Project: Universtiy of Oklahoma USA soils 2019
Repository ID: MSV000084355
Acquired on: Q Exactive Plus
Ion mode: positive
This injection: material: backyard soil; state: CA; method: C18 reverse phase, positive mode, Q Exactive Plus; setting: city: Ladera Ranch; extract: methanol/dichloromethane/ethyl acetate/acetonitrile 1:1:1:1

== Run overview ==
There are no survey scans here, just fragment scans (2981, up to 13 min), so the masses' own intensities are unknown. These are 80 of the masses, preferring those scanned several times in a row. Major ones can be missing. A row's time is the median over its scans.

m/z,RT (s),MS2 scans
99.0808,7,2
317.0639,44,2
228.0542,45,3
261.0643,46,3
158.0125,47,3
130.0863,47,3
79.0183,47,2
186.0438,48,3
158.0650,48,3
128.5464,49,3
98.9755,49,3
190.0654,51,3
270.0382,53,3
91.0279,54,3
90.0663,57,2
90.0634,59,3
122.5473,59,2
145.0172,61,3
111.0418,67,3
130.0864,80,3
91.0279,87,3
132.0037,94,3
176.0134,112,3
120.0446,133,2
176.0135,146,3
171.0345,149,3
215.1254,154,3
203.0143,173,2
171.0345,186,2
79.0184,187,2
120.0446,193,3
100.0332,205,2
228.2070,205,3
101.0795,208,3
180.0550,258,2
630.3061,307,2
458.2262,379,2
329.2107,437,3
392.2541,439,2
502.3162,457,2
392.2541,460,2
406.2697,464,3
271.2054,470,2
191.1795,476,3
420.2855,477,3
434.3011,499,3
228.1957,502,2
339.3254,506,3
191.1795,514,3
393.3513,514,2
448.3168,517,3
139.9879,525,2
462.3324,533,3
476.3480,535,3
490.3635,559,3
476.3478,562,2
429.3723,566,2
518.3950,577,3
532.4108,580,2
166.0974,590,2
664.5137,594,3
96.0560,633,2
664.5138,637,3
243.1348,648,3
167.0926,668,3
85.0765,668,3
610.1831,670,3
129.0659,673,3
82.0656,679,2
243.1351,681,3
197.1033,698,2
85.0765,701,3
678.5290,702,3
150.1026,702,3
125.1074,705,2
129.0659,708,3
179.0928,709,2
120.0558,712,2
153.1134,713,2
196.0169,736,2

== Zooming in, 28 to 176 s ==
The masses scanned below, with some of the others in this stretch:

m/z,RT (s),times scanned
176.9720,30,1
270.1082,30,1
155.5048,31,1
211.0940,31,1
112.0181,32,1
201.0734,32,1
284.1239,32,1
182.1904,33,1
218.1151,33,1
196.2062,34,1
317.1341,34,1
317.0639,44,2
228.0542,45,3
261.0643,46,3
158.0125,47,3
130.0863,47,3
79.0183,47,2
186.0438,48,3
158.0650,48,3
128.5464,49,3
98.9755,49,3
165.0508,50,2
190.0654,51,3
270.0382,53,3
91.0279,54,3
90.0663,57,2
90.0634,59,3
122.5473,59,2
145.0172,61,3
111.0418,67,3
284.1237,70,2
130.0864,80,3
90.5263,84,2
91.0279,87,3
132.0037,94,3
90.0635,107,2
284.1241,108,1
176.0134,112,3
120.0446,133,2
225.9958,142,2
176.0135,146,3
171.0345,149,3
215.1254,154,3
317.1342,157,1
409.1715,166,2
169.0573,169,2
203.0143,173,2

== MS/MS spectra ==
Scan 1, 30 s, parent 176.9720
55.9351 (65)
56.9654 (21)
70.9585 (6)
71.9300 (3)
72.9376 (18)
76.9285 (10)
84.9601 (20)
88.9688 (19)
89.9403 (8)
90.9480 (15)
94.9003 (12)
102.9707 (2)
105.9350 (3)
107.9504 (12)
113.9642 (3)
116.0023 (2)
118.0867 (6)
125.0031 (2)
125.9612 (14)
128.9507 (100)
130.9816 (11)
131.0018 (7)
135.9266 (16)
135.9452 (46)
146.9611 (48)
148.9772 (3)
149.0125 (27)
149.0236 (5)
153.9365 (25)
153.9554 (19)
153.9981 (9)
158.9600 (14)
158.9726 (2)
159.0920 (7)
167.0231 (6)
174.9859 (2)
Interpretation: Likely inorganic or metal-containing ion.

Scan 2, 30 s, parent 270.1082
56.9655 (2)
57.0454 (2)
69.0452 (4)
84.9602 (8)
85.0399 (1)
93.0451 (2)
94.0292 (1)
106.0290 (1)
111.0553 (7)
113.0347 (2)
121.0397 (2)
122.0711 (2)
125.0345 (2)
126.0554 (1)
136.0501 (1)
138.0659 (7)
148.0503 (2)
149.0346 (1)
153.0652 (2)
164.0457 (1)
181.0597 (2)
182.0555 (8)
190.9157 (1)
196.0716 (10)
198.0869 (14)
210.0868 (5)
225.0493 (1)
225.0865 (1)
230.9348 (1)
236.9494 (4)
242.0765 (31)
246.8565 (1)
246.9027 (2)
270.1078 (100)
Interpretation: C11H16N3O5+; most likely C11H15N3O5 as [M+H]+. No structure assigned.
Candidates for C11H15N3O5 [M+H]+, with the chance of each:
Anaxirone, O=c1n(CC2CO2)c(=O)n(CC2CO2)n1CC1CO1 (0.10)
none of these (0.90)
Peak formulas, by exact mass:
m/z 270.1078 C11H16N3O5+ (precursor)
m/z 242.0765 C9H12N3O5+ (loss of C2H4)
m/z 210.0868 C9H12N3O3+ (loss of C2H4O2)
m/z 198.0869 C8H12N3O3+ (loss of C3H4O2)
m/z 196.0716 C8H10N3O3+ (loss of C3H6O2)
m/z 182.0555 C7H8N3O3+ (loss of C4H8O2)
m/z 153.0652 C7H9N2O2+
m/z 149.0346 C7H5N2O2+
m/z 148.0503 C7H6N3O+
m/z 138.0659 C6H8N3O+
m/z 125.0345 C5H5N2O2+
m/z 122.0711 C6H8N3+
m/z 121.0397 C6H5N2O+
m/z 113.0347 C4H5N2O2+
m/z 111.0553 C5H7N2O+
m/z 106.0290 C6H4NO+
m/z 94.0292 C5H4NO+
m/z 93.0451 C5H5N2+
m/z 69.0452 C3H5N2+
m/z 57.0454 C2H5N2+

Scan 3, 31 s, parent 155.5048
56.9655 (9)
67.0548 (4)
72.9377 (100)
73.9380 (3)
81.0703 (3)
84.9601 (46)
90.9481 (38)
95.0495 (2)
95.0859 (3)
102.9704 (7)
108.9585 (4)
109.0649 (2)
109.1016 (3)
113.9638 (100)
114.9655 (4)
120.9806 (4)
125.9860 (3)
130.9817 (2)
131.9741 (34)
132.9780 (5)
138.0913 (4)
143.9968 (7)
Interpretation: Likely inorganic or metal-containing ion.

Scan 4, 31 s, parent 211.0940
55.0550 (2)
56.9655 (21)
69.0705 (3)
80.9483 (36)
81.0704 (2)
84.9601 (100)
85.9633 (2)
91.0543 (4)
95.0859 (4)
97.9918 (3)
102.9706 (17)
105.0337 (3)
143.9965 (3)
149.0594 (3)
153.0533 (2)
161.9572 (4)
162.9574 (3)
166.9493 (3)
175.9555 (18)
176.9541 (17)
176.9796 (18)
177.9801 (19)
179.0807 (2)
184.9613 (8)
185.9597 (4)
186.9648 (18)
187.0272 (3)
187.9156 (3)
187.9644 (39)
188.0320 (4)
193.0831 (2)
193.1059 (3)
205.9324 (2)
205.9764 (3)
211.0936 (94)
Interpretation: Likely inorganic or metal-containing ion.

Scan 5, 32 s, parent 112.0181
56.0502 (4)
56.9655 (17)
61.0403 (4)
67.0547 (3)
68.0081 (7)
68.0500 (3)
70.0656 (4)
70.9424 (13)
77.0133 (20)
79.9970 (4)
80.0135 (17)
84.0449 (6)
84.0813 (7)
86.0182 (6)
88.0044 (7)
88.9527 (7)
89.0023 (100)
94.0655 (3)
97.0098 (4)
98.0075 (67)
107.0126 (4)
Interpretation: No formula scored well. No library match.

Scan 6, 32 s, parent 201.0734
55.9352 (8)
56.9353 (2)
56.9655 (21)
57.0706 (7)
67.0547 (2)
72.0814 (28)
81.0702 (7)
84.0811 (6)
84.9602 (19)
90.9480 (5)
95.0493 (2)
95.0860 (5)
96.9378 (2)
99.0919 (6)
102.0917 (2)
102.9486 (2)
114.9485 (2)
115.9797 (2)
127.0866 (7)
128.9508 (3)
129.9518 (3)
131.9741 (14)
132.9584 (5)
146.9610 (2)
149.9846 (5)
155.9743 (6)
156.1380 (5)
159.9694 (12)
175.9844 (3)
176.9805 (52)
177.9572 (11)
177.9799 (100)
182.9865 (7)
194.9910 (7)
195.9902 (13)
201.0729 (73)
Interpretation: Fragments with one fitting formula: 127.0866 C6H11N2O+, 57.0706 C4H9+. No formula scored well. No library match.

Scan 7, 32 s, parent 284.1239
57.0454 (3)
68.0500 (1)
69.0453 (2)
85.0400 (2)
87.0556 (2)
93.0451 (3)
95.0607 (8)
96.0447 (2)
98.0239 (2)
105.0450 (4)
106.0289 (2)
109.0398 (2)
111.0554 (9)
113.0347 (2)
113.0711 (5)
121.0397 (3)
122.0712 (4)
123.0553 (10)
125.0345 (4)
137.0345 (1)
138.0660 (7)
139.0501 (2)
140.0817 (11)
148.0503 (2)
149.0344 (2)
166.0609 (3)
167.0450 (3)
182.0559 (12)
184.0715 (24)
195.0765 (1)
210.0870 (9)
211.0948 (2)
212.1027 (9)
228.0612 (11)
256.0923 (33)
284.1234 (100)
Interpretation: Losses from the precursor: C2H4 to 256.0923, C4H8 to 228.0612, C6H10O4 to 138.0660, C6H10O5 to 122.0712. Formula candidates: C12H18N3O5+, score 0.74. Top candidate: [M+H]+ of C12H17N3O5. Assuming C12H18N3O5+: fragment formulas: 256.0923 C10H14N3O5+, 228.0612 C8H10N3O5+, 212.1027 C9H14N3O3+, 210.0870 C9H12N3O3+, 195.0765 C9H11N2O3+, 184.0715 C7H10N3O3+, 182.0559 C7H8N3O3+, 167.0450 C7H7N2O3+, 166.0609 C7H8N3O2+, 149.0344 C7H5N2O2+, 148.0503 C7H6N3O+, 140.0817 C6H10N3O+, 139.0501 C6H7N2O2+, 138.0660 C6H8N3O+, 137.0345 C6H5N2O2+, 125.0345 C5H5N2O2+, 123.0553 C6H7N2O+, 122.0712 C6H8N3+, 121.0397 C6H5N2O+, 113.0711 C5H9N2O+, 113.0347 C4H5N2O2+, 111.0554 C5H7N2O+, 109.0398 C5H5N2O+, 106.0289 C6H4NO+, 105.0450 C6H5N2+, 98.0239 C4H4NO2+, 96.0447 C5H6NO+, 95.0607 C5H7N2+, 93.0451 C5H5N2+, 87.0556 C3H7N2O+, 85.0400 C3H5N2O+, 69.0453 C3H5N2+, 68.0500 C4H6N+, 57.0454 C2H5N2+. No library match.

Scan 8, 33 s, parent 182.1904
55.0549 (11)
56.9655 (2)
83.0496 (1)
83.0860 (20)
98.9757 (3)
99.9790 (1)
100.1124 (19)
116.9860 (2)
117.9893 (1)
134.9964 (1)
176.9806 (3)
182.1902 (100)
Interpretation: Composition C12H24N+; not identified further.
Peak formulas, by exact mass:
m/z 182.1902 C12H24N+ (precursor)
m/z 100.1124 C6H14N+ (loss of C6H10)
m/z 83.0860 C6H11+ (loss of C6H13N)
m/z 55.0549 C4H7+

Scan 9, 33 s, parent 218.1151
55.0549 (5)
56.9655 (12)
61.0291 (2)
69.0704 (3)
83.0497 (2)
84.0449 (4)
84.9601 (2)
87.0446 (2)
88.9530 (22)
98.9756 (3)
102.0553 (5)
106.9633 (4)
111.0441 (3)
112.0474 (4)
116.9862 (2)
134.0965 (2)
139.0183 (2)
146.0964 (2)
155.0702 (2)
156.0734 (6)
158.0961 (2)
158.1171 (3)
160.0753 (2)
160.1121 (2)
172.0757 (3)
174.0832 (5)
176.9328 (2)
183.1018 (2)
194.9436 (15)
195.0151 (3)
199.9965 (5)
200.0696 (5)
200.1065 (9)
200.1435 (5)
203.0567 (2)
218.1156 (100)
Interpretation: Composition C11H17NNaO2+; not identified further. Another ion of the same compound would help confirm this.

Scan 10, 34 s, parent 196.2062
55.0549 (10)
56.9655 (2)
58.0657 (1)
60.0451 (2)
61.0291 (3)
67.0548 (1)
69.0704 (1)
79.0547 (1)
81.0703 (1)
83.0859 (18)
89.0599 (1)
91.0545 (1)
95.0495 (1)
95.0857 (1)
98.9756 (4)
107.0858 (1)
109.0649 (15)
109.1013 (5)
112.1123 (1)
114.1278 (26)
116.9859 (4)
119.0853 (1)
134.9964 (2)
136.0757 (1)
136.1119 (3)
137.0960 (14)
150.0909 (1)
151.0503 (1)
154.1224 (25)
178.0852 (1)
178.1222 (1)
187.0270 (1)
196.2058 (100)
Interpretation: [M+H]+ of C13H25N; a weak lead is N,N-Dicyclohexylmethylamine, CN(C1CCCCC1)C1CCCCC1 or something close to it.

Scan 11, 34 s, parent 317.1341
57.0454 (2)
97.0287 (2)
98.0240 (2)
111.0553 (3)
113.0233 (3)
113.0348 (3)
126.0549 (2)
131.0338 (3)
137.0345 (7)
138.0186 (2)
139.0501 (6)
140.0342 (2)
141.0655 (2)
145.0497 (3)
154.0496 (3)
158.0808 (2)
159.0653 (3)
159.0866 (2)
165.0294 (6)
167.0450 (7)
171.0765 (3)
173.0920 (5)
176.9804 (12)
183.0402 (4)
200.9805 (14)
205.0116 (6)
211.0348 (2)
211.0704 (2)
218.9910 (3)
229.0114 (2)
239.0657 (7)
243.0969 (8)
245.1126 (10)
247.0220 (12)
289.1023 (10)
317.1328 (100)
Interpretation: Losses from the precursor: C2H4 to 289.1023, C6H10O4 to 171.0765. Fragments with one fitting formula: 173.0920 C7H13N2O3+, 171.0765 C7H11N2O3+, 159.0653 C7H11O4+, 145.0497 C6H9O4+, 141.0655 C6H9N2O2+, 140.0342 C6H6NO3+, 139.0501 C6H7N2O2+, 126.0549 C6H8NO2+, 113.0348 C4H5N2O2+, 113.0233 C5H5O3+, 111.0553 C5H7N2O+, 98.0240 C4H4NO2+, 97.0287 C5H5O2+, 57.0454 C2H5N2+. No formula scored well. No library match.

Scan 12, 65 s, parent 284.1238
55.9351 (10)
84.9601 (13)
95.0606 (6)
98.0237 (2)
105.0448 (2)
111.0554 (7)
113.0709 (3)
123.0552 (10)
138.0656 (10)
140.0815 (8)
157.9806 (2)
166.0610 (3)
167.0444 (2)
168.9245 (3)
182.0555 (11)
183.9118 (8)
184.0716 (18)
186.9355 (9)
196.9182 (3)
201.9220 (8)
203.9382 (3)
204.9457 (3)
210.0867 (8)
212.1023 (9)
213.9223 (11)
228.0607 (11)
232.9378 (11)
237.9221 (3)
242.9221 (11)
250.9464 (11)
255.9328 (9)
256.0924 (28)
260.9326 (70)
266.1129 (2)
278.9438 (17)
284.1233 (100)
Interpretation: Losses from the precursor: C2H4 to 256.0924, C4H8 to 228.0607, C6H10O4 to 138.0656. Fragments with one fitting formula: 140.0815 C6H10N3O+, 123.0552 C6H7N2O+, 111.0554 C5H7N2O+, 95.0606 C5H7N2+. No formula scored well. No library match.

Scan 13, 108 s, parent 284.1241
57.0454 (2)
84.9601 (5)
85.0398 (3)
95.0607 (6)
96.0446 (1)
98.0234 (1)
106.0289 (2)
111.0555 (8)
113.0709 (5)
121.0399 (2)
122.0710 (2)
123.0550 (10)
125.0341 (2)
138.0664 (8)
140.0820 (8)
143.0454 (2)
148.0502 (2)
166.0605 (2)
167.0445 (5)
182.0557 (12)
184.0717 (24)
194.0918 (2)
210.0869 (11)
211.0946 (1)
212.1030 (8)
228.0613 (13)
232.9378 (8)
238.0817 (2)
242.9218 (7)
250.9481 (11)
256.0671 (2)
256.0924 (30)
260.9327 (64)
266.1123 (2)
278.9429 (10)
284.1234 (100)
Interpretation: Losses from the precursor: C2H4 to 256.0924, C4H8 to 228.0613, C6H10O4 to 138.0664. Fragments with one fitting formula: 140.0820 C6H10N3O+, 138.0664 C6H8N3O+, 113.0709 C5H9N2O+, 111.0555 C5H7N2O+, 95.0607 C5H7N2+. No formula scored well. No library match.

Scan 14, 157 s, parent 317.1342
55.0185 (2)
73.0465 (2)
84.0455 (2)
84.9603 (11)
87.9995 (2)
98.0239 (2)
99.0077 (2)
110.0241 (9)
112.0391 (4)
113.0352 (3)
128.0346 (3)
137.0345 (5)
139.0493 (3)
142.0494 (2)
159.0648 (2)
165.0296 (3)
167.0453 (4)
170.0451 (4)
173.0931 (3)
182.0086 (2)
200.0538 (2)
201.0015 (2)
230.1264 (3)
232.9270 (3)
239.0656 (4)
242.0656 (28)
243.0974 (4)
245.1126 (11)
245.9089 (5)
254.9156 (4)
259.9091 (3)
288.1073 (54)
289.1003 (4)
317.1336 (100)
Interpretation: Formula candidates: C13H21N2O7+, score 0.58. Top candidate: [M+H]+ of C13H20N2O7. Assuming C13H21N2O7+: peaks explained: 288.1073 C12H18NO7+, 245.1126 C10H17N2O5+, 243.0974 C10H15N2O5+, 242.0656 C10H12NO6+, 239.0656 C10H11N2O5+, 173.0931 C7H13N2O3+, 170.0451 C7H8NO4+, 167.0453 C7H7N2O3+, 165.0296 C7H5N2O3+, 159.0648 C7H11O4+, 142.0494 C6H8NO3+, 137.0345 C6H5N2O2+, 128.0346 C5H6NO3+, 113.0352 C4H5N2O2+, 112.0391 C5H6NO2+, 110.0241 C5H4NO2+, 99.0077 C4H3O3+, 98.0239 C4H4NO2+, 55.0185 C3H3O+. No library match.

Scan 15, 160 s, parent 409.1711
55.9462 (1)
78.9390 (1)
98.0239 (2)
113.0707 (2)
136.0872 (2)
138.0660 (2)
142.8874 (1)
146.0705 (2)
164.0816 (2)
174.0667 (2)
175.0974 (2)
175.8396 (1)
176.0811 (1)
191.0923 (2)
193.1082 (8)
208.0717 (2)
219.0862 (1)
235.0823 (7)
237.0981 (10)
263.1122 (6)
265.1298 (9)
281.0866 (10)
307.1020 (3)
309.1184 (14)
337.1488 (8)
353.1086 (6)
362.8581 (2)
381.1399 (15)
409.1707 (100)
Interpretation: Losses from the precursor: C2H4 to 381.1399, C4H8 to 353.1086. Fragments with one fitting formula: 138.0660 C6H8N3O+, 136.0872 C7H10N3+, 113.0707 C5H9N2O+, 98.0239 C4H4NO2+. No formula scored well. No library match.

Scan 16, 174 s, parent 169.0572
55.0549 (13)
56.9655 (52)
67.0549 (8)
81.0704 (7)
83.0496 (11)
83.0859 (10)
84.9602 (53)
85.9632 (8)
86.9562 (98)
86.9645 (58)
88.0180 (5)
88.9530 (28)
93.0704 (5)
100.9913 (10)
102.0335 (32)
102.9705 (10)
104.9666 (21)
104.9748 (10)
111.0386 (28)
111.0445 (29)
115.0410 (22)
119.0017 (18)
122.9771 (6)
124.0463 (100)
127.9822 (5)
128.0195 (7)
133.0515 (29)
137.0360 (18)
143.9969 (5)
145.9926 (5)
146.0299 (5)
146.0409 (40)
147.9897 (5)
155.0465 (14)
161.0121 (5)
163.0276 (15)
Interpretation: No formula scored well. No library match.

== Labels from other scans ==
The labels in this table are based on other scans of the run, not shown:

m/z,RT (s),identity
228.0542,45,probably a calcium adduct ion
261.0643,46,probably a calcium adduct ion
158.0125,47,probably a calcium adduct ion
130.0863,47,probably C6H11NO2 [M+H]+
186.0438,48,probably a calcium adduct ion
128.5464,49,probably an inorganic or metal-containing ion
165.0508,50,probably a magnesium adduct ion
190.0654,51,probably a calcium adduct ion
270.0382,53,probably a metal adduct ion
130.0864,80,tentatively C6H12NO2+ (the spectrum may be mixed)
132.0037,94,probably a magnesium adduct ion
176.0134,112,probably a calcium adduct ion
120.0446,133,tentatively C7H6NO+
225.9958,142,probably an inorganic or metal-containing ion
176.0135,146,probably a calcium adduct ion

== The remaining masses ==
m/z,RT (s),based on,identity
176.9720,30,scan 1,probably an inorganic or metal-containing ion
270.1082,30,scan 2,probably C11H15N3O5 [M+H]+
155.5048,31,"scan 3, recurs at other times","probably an inorganic or metal-containing ion (perhaps background, or a peak's tail)"
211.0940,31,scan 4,probably an inorganic or metal-containing ion
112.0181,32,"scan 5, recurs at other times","not assigned (perhaps background, or a peak's tail)"
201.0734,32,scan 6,not assigned
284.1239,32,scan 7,not assigned
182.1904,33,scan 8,C12H24N+
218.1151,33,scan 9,probably C11H17NNaO2+
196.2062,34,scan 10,"tentatively N,N-Dicyclohexylmethylamine or an isomer, C13H25N [M+H]+, usually a lab contaminant"
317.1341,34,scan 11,not assigned
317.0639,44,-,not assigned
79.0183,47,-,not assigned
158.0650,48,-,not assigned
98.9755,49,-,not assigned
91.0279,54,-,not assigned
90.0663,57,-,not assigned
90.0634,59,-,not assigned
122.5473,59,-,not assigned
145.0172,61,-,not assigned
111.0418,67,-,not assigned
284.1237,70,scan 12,not assigned
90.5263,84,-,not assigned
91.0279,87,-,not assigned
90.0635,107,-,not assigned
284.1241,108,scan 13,not assigned
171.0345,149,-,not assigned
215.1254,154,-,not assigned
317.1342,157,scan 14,not assigned
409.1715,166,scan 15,not assigned
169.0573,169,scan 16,not assigned
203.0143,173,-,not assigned